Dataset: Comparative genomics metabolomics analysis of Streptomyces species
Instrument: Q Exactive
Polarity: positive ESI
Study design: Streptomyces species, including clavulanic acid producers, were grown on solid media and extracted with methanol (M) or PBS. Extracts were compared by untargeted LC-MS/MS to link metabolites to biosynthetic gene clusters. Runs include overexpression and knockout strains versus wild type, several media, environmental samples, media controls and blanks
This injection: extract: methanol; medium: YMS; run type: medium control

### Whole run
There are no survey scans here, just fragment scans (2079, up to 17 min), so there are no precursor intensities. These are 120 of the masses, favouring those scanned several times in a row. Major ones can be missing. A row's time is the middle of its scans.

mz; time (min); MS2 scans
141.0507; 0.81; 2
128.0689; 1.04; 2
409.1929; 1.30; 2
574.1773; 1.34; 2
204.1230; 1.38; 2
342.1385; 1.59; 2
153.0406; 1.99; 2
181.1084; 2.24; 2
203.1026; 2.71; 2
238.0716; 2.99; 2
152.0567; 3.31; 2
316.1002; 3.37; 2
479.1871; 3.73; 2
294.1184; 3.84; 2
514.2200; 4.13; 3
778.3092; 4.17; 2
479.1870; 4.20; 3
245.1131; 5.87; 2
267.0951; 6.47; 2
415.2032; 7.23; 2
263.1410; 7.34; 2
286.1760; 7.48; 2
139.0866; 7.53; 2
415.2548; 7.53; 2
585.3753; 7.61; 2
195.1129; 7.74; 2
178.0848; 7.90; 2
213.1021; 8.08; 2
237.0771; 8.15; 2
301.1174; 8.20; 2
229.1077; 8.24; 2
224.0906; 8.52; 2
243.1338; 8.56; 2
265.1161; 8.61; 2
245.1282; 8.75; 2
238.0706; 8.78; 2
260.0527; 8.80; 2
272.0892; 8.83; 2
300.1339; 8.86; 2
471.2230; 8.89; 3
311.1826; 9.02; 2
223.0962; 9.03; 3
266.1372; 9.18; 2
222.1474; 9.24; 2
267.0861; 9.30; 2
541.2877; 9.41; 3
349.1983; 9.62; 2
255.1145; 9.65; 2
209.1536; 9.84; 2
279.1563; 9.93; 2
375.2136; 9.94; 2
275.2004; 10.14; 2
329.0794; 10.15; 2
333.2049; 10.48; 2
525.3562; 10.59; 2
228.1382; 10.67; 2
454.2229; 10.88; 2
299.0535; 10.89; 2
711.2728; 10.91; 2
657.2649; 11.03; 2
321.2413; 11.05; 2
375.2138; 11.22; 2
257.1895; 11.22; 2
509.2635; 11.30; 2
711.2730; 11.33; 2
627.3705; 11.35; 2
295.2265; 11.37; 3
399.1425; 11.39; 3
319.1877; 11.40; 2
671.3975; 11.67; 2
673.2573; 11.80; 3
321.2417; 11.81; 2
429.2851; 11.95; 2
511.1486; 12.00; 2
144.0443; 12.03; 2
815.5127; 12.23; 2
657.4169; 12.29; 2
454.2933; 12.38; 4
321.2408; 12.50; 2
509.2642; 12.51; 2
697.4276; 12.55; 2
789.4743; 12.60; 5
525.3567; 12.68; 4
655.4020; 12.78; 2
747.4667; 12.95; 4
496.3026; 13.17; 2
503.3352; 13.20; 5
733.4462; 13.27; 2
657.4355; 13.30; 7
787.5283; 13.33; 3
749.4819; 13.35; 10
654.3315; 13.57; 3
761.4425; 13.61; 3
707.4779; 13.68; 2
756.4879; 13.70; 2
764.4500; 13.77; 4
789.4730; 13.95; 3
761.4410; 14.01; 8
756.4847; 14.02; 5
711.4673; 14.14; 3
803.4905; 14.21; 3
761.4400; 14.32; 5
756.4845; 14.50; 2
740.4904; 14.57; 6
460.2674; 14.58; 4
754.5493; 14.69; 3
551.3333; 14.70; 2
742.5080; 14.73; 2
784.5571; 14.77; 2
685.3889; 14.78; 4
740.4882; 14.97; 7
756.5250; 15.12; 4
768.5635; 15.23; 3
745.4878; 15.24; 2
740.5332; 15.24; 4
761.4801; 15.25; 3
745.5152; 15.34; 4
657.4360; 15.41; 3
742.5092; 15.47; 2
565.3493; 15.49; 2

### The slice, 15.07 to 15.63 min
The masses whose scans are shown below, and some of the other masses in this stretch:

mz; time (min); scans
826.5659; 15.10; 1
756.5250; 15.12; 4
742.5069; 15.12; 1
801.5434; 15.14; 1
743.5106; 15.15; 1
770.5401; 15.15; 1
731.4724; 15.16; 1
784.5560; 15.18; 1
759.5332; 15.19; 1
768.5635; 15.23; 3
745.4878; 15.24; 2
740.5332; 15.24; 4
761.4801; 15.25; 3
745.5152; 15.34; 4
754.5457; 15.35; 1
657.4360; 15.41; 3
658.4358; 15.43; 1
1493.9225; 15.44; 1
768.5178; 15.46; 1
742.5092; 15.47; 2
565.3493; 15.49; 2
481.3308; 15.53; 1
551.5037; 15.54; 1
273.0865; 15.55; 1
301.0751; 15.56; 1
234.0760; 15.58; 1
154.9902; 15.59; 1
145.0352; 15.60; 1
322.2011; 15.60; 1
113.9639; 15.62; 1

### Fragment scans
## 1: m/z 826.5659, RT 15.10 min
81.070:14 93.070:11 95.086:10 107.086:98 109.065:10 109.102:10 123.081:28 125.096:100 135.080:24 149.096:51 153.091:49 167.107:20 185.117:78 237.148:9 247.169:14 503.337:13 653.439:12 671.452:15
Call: Tentatively COC1CC(CC2CCC(C)C(C(C)C(=O)O)O2)OC2(OC(C)(C3CCC(C)(C4OC(C5OC(COC(=O)C(C)C)(OC)C(C)CC5C)CC4C)O3)CC2C)C1C or a related isomer (C45H76O12, [M+NH4]+).
Candidates for C45H76O12 [M+NH4]+, with the chance of each: COC1CC(CC2CCC(C)C(C(C)C(=O)O)O2)OC2(OC(C)(C3CCC(C)(C4OC(C5OC(COC(=O)C(C)C)(OC)C(C)CC5C)CC4C)O3)CC2C)C1C 0.18; COC(=O)C(C)C1OC(CC2CC(OC)C(C)C3(O2)OC(C)(C2CCC(C)(C4OC(C5OC(O)(COC(=O)C(C)C)C(C)CC5C)CC4C)O2)CC3C)CCC1C (in silico) 0.03; not listed 0.79
Peak assignments: 81.070 = C6H9+; 93.070 = C7H9+; 95.086 = C7H11+; 107.086 = C8H11+; 109.065 = C7H9O+; 109.102 = C8H13+; 123.081 = C8H11O+; 125.096 = C8H13O+; 135.080 = C9H11O+; 149.096 = C10H13O+; 153.091 = C9H13O2+; 167.107 = C10H15O2+; 185.117 = C10H17O3+; 247.169 = C16H23O2+; 503.337 = C30H47O6+

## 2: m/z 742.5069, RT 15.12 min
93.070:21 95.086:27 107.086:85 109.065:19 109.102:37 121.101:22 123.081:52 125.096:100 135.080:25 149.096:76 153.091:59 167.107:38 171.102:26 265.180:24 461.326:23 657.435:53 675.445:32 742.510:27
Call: Tentatively Nigericin, COC1CC(CC2CCC(C)C(C(C)C(=O)O)O2)OC2(OC(C)(C3CCC(C)(C4OC(C5OC(O)(CO)C(C)CC5C)CC4C)O3)CC2C)C1C (C40H68O11, [M+NH4]+).
Candidates for C40H68O11 [M+NH4]+, with the chance of each: Nigericin, COC1CC(CC2CCC(C)C(C(C)C(=O)O)O2)OC2(OC(C)(C3CCC(C)(C4OC(C5OC(O)(CO)C(C)CC5C)CC4C)O3)CC2C)C1C 0.53; Abierixin, COC1CC(CC(O)CCC(C)C=C(C)C(=O)O)OC2(OC(C)(C3CCC(C)(C4OC(C5OC(O)(CO)C(C)CC5C)CC4C)O3)CC2C)C1C 0.12; CC1CC(C)C(O)(CO)OC1C1CC(C)C(C2(C)CCC(C3(C)CC(C)C4(OC(CC5CCC(C)C(C(C)C(=O)O)O5)CC(CO)C4C)O3)O2)O1 0.04; not listed 0.31
Peak assignments: 93.070 = C7H9+; 95.086 = C7H11+; 107.086 = C8H11+; 109.065 = C7H9O+; 109.102 = C8H13+; 121.101 = C9H13+; 123.081 = C8H11O+; 125.096 = C8H13O+; 135.080 = C9H11O+; 149.096 = C10H13O+; 153.091 = C9H13O2+; 167.107 = C10H15O2+; 171.102 = C9H15O3+; 265.180 = C16H25O3+; 461.326 = C28H45O5+; 657.435 = C39H61O8+; 742.510 = C40H72NO11+ (precursor)

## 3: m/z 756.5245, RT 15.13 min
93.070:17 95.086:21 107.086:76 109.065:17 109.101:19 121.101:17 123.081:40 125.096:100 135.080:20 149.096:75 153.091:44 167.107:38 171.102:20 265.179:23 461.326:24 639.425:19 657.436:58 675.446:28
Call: Tentatively COCC1(O)OC(C2CC(C)C(C3(C)CCC(C4(C)CC(C)C5(OC(CC6CCC(C)C(C(C)C(=O)O)O6)CC(OC)C5C)O4)O3)O2)C(C)CC1C or a related isomer (C41H70O11, [M+NH4]+).
Peak assignments: 93.070 = C7H9+; 95.086 = C7H11+; 107.086 = C8H11+; 109.065 = C7H9O+; 109.101 = C8H13+; 121.101 = C9H13+; 123.081 = C8H11O+; 125.096 = C8H13O+; 135.080 = C9H11O+; 149.096 = C10H13O+; 153.091 = C9H13O2+; 167.107 = C10H15O2+; 171.102 = C9H15O3+; 265.179 = C16H25O3+; 461.326 = C28H45O5+; 639.425 = C39H59O7+; 657.436 = C39H61O8+; 675.446 = C39H63O9+

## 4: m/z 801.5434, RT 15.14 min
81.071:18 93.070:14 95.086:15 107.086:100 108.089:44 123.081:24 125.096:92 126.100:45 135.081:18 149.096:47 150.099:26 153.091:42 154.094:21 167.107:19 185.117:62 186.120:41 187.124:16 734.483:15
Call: Small ions: 167.107 C10H15O2+, 149.096 C10H13O+, 135.081 C9H11O+, 125.096 C8H13O+, 123.081 C8H11O+, 107.086 C8H11+, 95.086 C7H11+, 93.070 C7H9+. No confident formula. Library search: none.

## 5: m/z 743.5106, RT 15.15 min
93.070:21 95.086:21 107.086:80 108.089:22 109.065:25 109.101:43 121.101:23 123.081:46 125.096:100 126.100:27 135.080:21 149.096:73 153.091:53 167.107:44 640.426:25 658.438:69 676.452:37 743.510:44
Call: Tentatively Nigericin, COC1CC(CC2CCC(C)C(C(C)C(=O)O)O2)OC2(OC(C)(C3CCC(C)(C4OC(C5OC(O)(CO)C(C)CC5C)CC4C)O3)CC2C)C1C or a related isomer (C40H68O11, [M+NH4]+). The selected precursor is its M+1 isotope peak.

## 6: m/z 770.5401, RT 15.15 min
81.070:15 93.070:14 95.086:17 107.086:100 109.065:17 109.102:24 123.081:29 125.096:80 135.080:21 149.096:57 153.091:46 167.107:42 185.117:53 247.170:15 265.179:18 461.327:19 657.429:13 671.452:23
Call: Ion C42H76NO11+, likely [M+NH4]+ of C42H72O11; structure open.
Peak assignments: 81.070 = C6H9+; 93.070 = C7H9+; 95.086 = C7H11+; 107.086 = C8H11+; 109.065 = C7H9O+; 109.102 = C8H13+; 123.081 = C8H11O+; 125.096 = C8H13O+; 135.080 = C9H11O+; 149.096 = C10H13O+; 153.091 = C9H13O2+; 167.107 = C10H15O2+; 185.117 = C10H17O3+; 247.170 = C16H23O2+; 461.327 = C28H45O5+; 671.452 = C40H63O8+

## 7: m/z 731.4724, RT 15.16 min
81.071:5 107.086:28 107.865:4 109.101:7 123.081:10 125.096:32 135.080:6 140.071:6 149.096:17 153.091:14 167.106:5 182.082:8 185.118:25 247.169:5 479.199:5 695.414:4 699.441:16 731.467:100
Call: Small ions: 149.096 C10H13O+, 140.071 C7H10NO2+, 135.080 C9H11O+, 125.096 C8H13O+, 123.081 C8H11O+, 109.101 C8H13+, 107.086 C8H11+. No confident formula. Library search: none.

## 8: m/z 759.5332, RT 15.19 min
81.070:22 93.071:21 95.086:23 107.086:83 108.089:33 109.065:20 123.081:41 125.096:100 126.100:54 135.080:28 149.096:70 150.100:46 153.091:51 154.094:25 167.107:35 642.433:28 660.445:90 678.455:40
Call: Small ions: 167.107 C10H15O2+, 149.096 C10H13O+, 135.080 C9H11O+, 125.096 C8H13O+, 123.081 C8H11O+, 109.065 C7H9O+, 107.086 C8H11+, 95.086 C7H11+, 81.070 C6H9+. No confident formula. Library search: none.

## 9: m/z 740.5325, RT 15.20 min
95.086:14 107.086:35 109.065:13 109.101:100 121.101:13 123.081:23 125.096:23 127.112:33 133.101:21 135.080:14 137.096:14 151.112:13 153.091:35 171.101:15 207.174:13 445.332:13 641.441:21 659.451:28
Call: Ion C41H74NO10+, likely [M+NH4]+ of C41H70O10; structure open.
Peak assignments: 95.086 = C7H11+; 107.086 = C8H11+; 109.065 = C7H9O+; 109.101 = C8H13+; 121.101 = C9H13+; 123.081 = C8H11O+; 125.096 = C8H13O+; 127.112 = C8H15O+; 133.101 = C10H13+; 135.080 = C9H11O+; 137.096 = C9H13O+; 151.112 = C10H15O+; 153.091 = C9H13O2+; 171.101 = C9H15O3+; 207.174 = C14H23O+; 445.332 = C28H45O4+; 641.441 = C39H61O7+; 659.451 = C39H63O8+

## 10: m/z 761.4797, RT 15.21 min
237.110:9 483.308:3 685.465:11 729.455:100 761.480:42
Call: Tentatively COC1CC(CC2CCC(C)C(C(C)C(=O)O)O2)OC2(OC(C)(C3CCC(C)(C4OC(C5OC(CO)(OC)C(C)CC5C)CC4C)O3)CC2C)C1C or a related isomer (C41H70O11, [M+Na]+).
Candidates for C41H70O11 [M+Na]+, with the chance of each: COC1CC(CC2CCC(C)C(C(C)C(=O)O)O2)OC2(OC(C)(C3CCC(C)(C4OC(C5OC(CO)(OC)C(C)CC5C)CC4C)O3)CC2C)C1C 0.09; COC1CC(CC2CCC(C)C(C(C)C(=O)O)O2)OC2(OC(C)(C3CCC(C)(C4OC(C5OC(OC)(OC)C(C)CC5C)CC4C)O3)CC2C)C1C (in silico) 0.04; not listed 0.87
Peak assignments: 237.110 = C11H18NaO4+; 685.465 = C39H66NaO8+ loss of C2H4O3; 729.455 = C40H66NaO10+ loss of CH4O; 761.480 = C41H70NaO11+ (precursor)

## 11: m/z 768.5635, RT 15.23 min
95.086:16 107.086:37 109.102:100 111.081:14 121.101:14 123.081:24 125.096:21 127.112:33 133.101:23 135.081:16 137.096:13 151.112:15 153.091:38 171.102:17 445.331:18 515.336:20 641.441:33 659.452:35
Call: Small ions: 171.102 C9H15O3+, 151.112 C10H15O+, 137.096 C9H13O+, 135.081 C9H11O+, 133.101 C10H13+, 127.112 C8H15O+, 125.096 C8H13O+, 123.081 C8H11O+, 121.101 C9H13+, 111.081 C7H11O+, 109.102 C8H13+, 107.086 C8H11+, 95.086 C7H11+. No confident formula. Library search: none.

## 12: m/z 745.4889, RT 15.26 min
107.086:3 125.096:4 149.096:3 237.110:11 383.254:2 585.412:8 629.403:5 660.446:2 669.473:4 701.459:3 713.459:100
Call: Comes out with scan 9, and the two masses fit one molecule, C41H70O10, as [M+NH4]+ there and [M+Na]+ here. The ion is then C41H70NaO10+.
Candidates for C41H70O10 [M+Na]+, with the chance of each: COC1CC(CC2CCC(C)C(C(C)C(=O)O)O2)OC2(OC(C)(C3CCC(C)(C4OC(C5OC(C)(OC)C(C)CC5C)CC4C)O3)CC2C)C1C (in silico) 0.09; Nigericin, (28S)-, COC1CC(CC2CCC(C)C(C(C)C(C)=O)O2)OC2(OC(C)(C3CCC(C)(C4OC(C5OC(O)(CO)C(C)CC5C)CC4C)O3)CC2C)C1C 0.07; Grisorixin methyl ester, COC(=O)C(C)C1OC(CC2CC(OC)C(C)C3(O2)OC(C)(C2CCC(C)(C4OC(C5OC(C)(O)C(C)CC5C)CC4C)O2)CC3C)CCC1C 0.05; COC1CC(CC(O)CCC(C)C=C(C)C(=O)O)OC2(OC(C)(C3CCC(C)(C4OC(C5OC(C)(OC)C(C)CC5C)CC4C)O3)CC2C)C1C (in silico) 0.03; not listed 0.76
Peak assignments: 237.110 = C11H18NaO4+; 585.412 = C34H58NaO6+; 629.403 = C35H58NaO8+; 713.459 = C40H66NaO9+ loss of CH4O

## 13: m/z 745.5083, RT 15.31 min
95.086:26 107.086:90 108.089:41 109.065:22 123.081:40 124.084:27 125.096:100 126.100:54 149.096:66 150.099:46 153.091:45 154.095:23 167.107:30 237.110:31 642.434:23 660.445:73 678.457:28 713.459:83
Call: Small ions: 149.096 C10H13O+, 125.096 C8H13O+, 123.081 C8H11O+, 109.065 C7H9O+, 107.086 C8H11+, 95.086 C7H11+. No confident formula. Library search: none.

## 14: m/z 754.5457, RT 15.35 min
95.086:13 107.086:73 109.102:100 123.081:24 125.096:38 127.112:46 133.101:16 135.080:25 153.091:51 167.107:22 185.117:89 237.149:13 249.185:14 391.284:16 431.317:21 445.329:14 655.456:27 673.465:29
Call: Ion C42H76NO10+, likely [M+NH4]+ of C42H72O10; structure open.
Peak assignments: 95.086 = C7H11+; 107.086 = C8H11+; 109.102 = C8H13+; 123.081 = C8H11O+; 125.096 = C8H13O+; 127.112 = C8H15O+; 133.101 = C10H13+; 135.080 = C9H11O+; 153.091 = C9H13O2+; 167.107 = C10H15O2+; 185.117 = C10H17O3+; 237.149 = C14H21O3+; 249.185 = C16H25O2+; 391.284 = C24H39O4+; 431.317 = C27H43O4+; 655.456 = C40H63O7+

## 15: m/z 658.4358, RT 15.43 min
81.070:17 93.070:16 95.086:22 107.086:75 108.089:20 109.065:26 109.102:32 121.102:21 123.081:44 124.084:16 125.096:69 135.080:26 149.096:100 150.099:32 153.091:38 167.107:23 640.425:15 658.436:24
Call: Losses from the precursor: H2O to 640.425. Candidate ion formulas, none certain: C31H64NO13+ 0.77. If C31H64NO13+: peaks explained: 167.107 C10H15O2+, 153.091 C9H13O2+, 149.096 C10H13O+, 135.080 C9H11O+, 125.096 C8H13O+, 123.081 C8H11O+, 121.102 C9H13+, 109.102 C8H13+, 109.065 C7H9O+, 107.086 C8H11+, 95.086 C7H11+, 93.070 C7H9+, 81.070 C6H9+. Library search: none.

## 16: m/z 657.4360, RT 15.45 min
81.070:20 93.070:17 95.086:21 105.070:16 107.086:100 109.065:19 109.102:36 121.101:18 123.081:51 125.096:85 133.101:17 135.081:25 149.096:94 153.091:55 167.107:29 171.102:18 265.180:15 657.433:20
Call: Best ion formula, uncertain: C39H61O8+.
Peak assignments: 81.070 = C6H9+; 93.070 = C7H9+; 95.086 = C7H11+; 105.070 = C8H9+; 107.086 = C8H11+; 109.065 = C7H9O+; 109.102 = C8H13+; 121.101 = C9H13+; 123.081 = C8H11O+; 125.096 = C8H13O+; 133.101 = C10H13+; 135.081 = C9H11O+; 149.096 = C10H13O+; 153.091 = C9H13O2+; 167.107 = C10H15O2+; 171.102 = C9H15O3+; 265.180 = C16H25O3+; 657.433 = C39H61O8+ (precursor)

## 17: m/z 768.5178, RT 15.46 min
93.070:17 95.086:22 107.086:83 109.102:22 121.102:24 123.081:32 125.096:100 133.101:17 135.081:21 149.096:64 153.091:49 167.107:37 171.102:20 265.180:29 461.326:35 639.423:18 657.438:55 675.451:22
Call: Small ions: 171.102 C9H15O3+, 149.096 C10H13O+, 135.081 C9H11O+, 133.101 C10H13+, 125.096 C8H13O+, 123.081 C8H11O+, 121.102 C9H13+, 109.102 C8H13+, 107.086 C8H11+, 95.086 C7H11+, 93.070 C7H9+. No confident formula. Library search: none.

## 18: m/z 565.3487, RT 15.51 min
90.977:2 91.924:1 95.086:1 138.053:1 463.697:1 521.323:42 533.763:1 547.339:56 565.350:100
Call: Losses from the precursor: H2O to 547.339. Candidate ion formulas, none certain: C30H49N2O8+ 0.63; C33H50NaO6+ 0.10. Top candidate: [M+H]+ of C30H48N2O8. If C30H49N2O8+: assigned product ions: 547.339 C30H47N2O7+, 521.323 C28H45N2O7+. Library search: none.

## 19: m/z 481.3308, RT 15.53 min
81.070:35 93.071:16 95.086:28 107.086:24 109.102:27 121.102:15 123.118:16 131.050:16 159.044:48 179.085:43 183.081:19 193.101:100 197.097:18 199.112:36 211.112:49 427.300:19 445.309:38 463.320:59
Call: Formula only (level 4): ion C31H45O4+; adduct uncertain.
Peak assignments: 81.070 = C6H9+; 93.071 = C7H9+; 95.086 = C7H11+; 107.086 = C8H11+; 109.102 = C8H13+; 121.102 = C9H13+; 123.118 = C9H15+; 131.050 = C9H7O+; 159.044 = C10H7O2+; 179.085 = C14H11+; 183.081 = C13H11O+; 193.101 = C15H13+; 197.097 = C14H13O+; 199.112 = C14H15O+; 211.112 = C15H15O+; 427.300 = C31H39O+ loss of 3 H2O; 463.320 = C31H43O3+ loss of H2O

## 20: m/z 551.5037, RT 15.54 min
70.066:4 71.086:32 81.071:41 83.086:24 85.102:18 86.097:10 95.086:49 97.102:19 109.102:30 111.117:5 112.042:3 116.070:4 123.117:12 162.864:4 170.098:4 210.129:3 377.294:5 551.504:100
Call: Small ions: 123.117 C9H15+, 111.117 C8H15+, 109.102 C8H13+, 97.102 C7H13+, 95.086 C7H11+, 86.097 C5H12N+, 81.071 C6H9+. Commonly read as 86.097 (leucine or isoleucine immonium), though other structures fit. No confident formula. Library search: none.

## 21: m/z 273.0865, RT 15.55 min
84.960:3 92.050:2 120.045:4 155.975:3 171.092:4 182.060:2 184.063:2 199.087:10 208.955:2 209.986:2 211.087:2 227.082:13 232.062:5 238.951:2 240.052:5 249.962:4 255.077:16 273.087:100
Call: Ion C14H13N2O4+, likely [M+H]+ of C14H12N2O4; structure open.
Peak assignments: 92.050 = C6H6N+; 120.045 = C7H6NO+; 171.092 = C11H11N2+; 182.060 = C12H8NO+ loss of C2H5NO3; 184.063 = C11H8N2O+•; 199.087 = C12H11N2O+ loss of C2H2O3; 211.087 = C13H11N2O+ loss of CH2O3; 227.082 = C13H11N2O2+ loss of CH2O2; 255.077 = C14H11N2O3+ loss of H2O; 273.087 = C14H13N2O4+ (precursor)

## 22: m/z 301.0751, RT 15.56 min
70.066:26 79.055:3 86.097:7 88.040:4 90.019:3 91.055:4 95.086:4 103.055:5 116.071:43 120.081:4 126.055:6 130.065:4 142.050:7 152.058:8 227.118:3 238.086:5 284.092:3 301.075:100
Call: Small ions: 130.065 C9H8N+, 120.081 C8H10N+, 103.055 C8H7+, 95.086 C7H11+, 91.055 C7H7+, 88.040 C3H6NO2+, 86.097 C5H12N+. Commonly read as 86.097 (leucine or isoleucine immonium), though other structures fit. No confident formula. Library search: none.

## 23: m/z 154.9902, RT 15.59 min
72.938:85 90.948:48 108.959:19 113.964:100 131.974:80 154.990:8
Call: Likely inorganic or metal-containing ion.

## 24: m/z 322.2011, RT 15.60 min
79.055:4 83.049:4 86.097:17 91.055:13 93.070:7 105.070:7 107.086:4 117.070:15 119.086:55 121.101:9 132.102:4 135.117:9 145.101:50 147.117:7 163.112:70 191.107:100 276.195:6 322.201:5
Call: Likely CFA-L-isoleucine, CCC1C=C(C(=O)NC(C(=O)O)C(C)CC)C2CCC(=O)C2C1 or a close isomer (C18H27NO4, [M+H]+). Class: Carboxylic acids and derivatives.
Candidates for C18H27NO4 [M+H]+, with the chance of each: CFA-L-isoleucine, CCC1C=C(C(=O)NC(C(=O)O)C(C)CC)C2CCC(=O)C2C1 0.44; not listed 0.56
Peak assignments: 79.055 = C6H7+; 86.097 = C5H12N+; 91.055 = C7H7+; 93.070 = C7H9+; 105.070 = C8H9+; 107.086 = C8H11+; 117.070 = C9H9+; 119.086 = C9H11+; 121.101 = C9H13+; 135.117 = C10H15+; 145.101 = C11H13+; 147.117 = C11H15+; 163.112 = C11H15O+; 191.107 = C12H15O2+; 276.195 = C17H26NO2+ loss of CH2O2; 322.201 = C18H28NO4+ (precursor)

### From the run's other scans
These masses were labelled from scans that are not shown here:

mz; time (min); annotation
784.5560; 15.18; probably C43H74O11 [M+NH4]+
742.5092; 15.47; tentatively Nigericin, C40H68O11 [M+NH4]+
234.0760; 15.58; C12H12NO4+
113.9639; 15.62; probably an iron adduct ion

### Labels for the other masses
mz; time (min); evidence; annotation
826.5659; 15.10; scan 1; tentatively COC1CC(CC2CCC(C)C(C(C)C(=O)O)O2)OC2(OC(C)(C3CCC(C)(C4OC(C5OC(COC(=O)C(C)C)(OC)C(C)CC5C)CC4C)O3)CC2C)C1C or an isomer, C45H76O12 [M+NH4]+
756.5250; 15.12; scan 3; tentatively COCC1(O)OC(C2CC(C)C(C3(C)CCC(C4(C)CC(C)C5(OC(CC6CCC(C)C(C(C)C(=O)O)O6)CC(OC)C5C)O4)O3)O2)C(C)CC1C or an isomer, C41H70O11 [M+NH4]+
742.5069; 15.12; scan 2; tentatively Nigericin, C40H68O11 [M+NH4]+
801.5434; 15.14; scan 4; not assigned
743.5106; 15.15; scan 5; perhaps an isotope peak of C40H72NO11+
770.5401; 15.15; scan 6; probably C42H72O11 [M+NH4]+
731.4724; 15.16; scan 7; not assigned
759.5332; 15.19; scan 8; not assigned
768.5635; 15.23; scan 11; not assigned
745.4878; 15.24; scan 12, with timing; probably [M+Na]+ of the molecule that gives 740.5332 (C41H70O10)
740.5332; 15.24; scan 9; probably C41H70O10 [M+NH4]+
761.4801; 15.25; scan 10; tentatively COC1CC(CC2CCC(C)C(C(C)C(=O)O)O2)OC2(OC(C)(C3CCC(C)(C4OC(C5OC(CO)(OC)C(C)CC5C)CC4C)O3)CC2C)C1C or an isomer, C41H70O11 [M+Na]+
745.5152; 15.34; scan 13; not assigned
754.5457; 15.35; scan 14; probably C42H72O10 [M+NH4]+
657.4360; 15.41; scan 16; tentatively C39H61O8+
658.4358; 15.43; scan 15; not assigned
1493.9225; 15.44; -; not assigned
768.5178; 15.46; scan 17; not assigned
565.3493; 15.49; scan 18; not assigned
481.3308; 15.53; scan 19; C31H45O4+
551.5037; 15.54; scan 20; not assigned
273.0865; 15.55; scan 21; probably C14H12N2O4 [M+H]+
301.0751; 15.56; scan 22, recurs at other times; not assigned (perhaps background, or a peak's tail)
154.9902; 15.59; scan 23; probably an inorganic or metal-containing ion
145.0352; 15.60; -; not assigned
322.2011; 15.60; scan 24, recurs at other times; likely CFA-L-isoleucine or an isomer, C18H27NO4 [M+H]+ (perhaps background, or a peak's tail)

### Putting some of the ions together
- At 15.24 min, 2 masses probably come from one molecule, C41H70O10: 740.5332 [M+NH4]+ and 745.4878 [M+Na]+.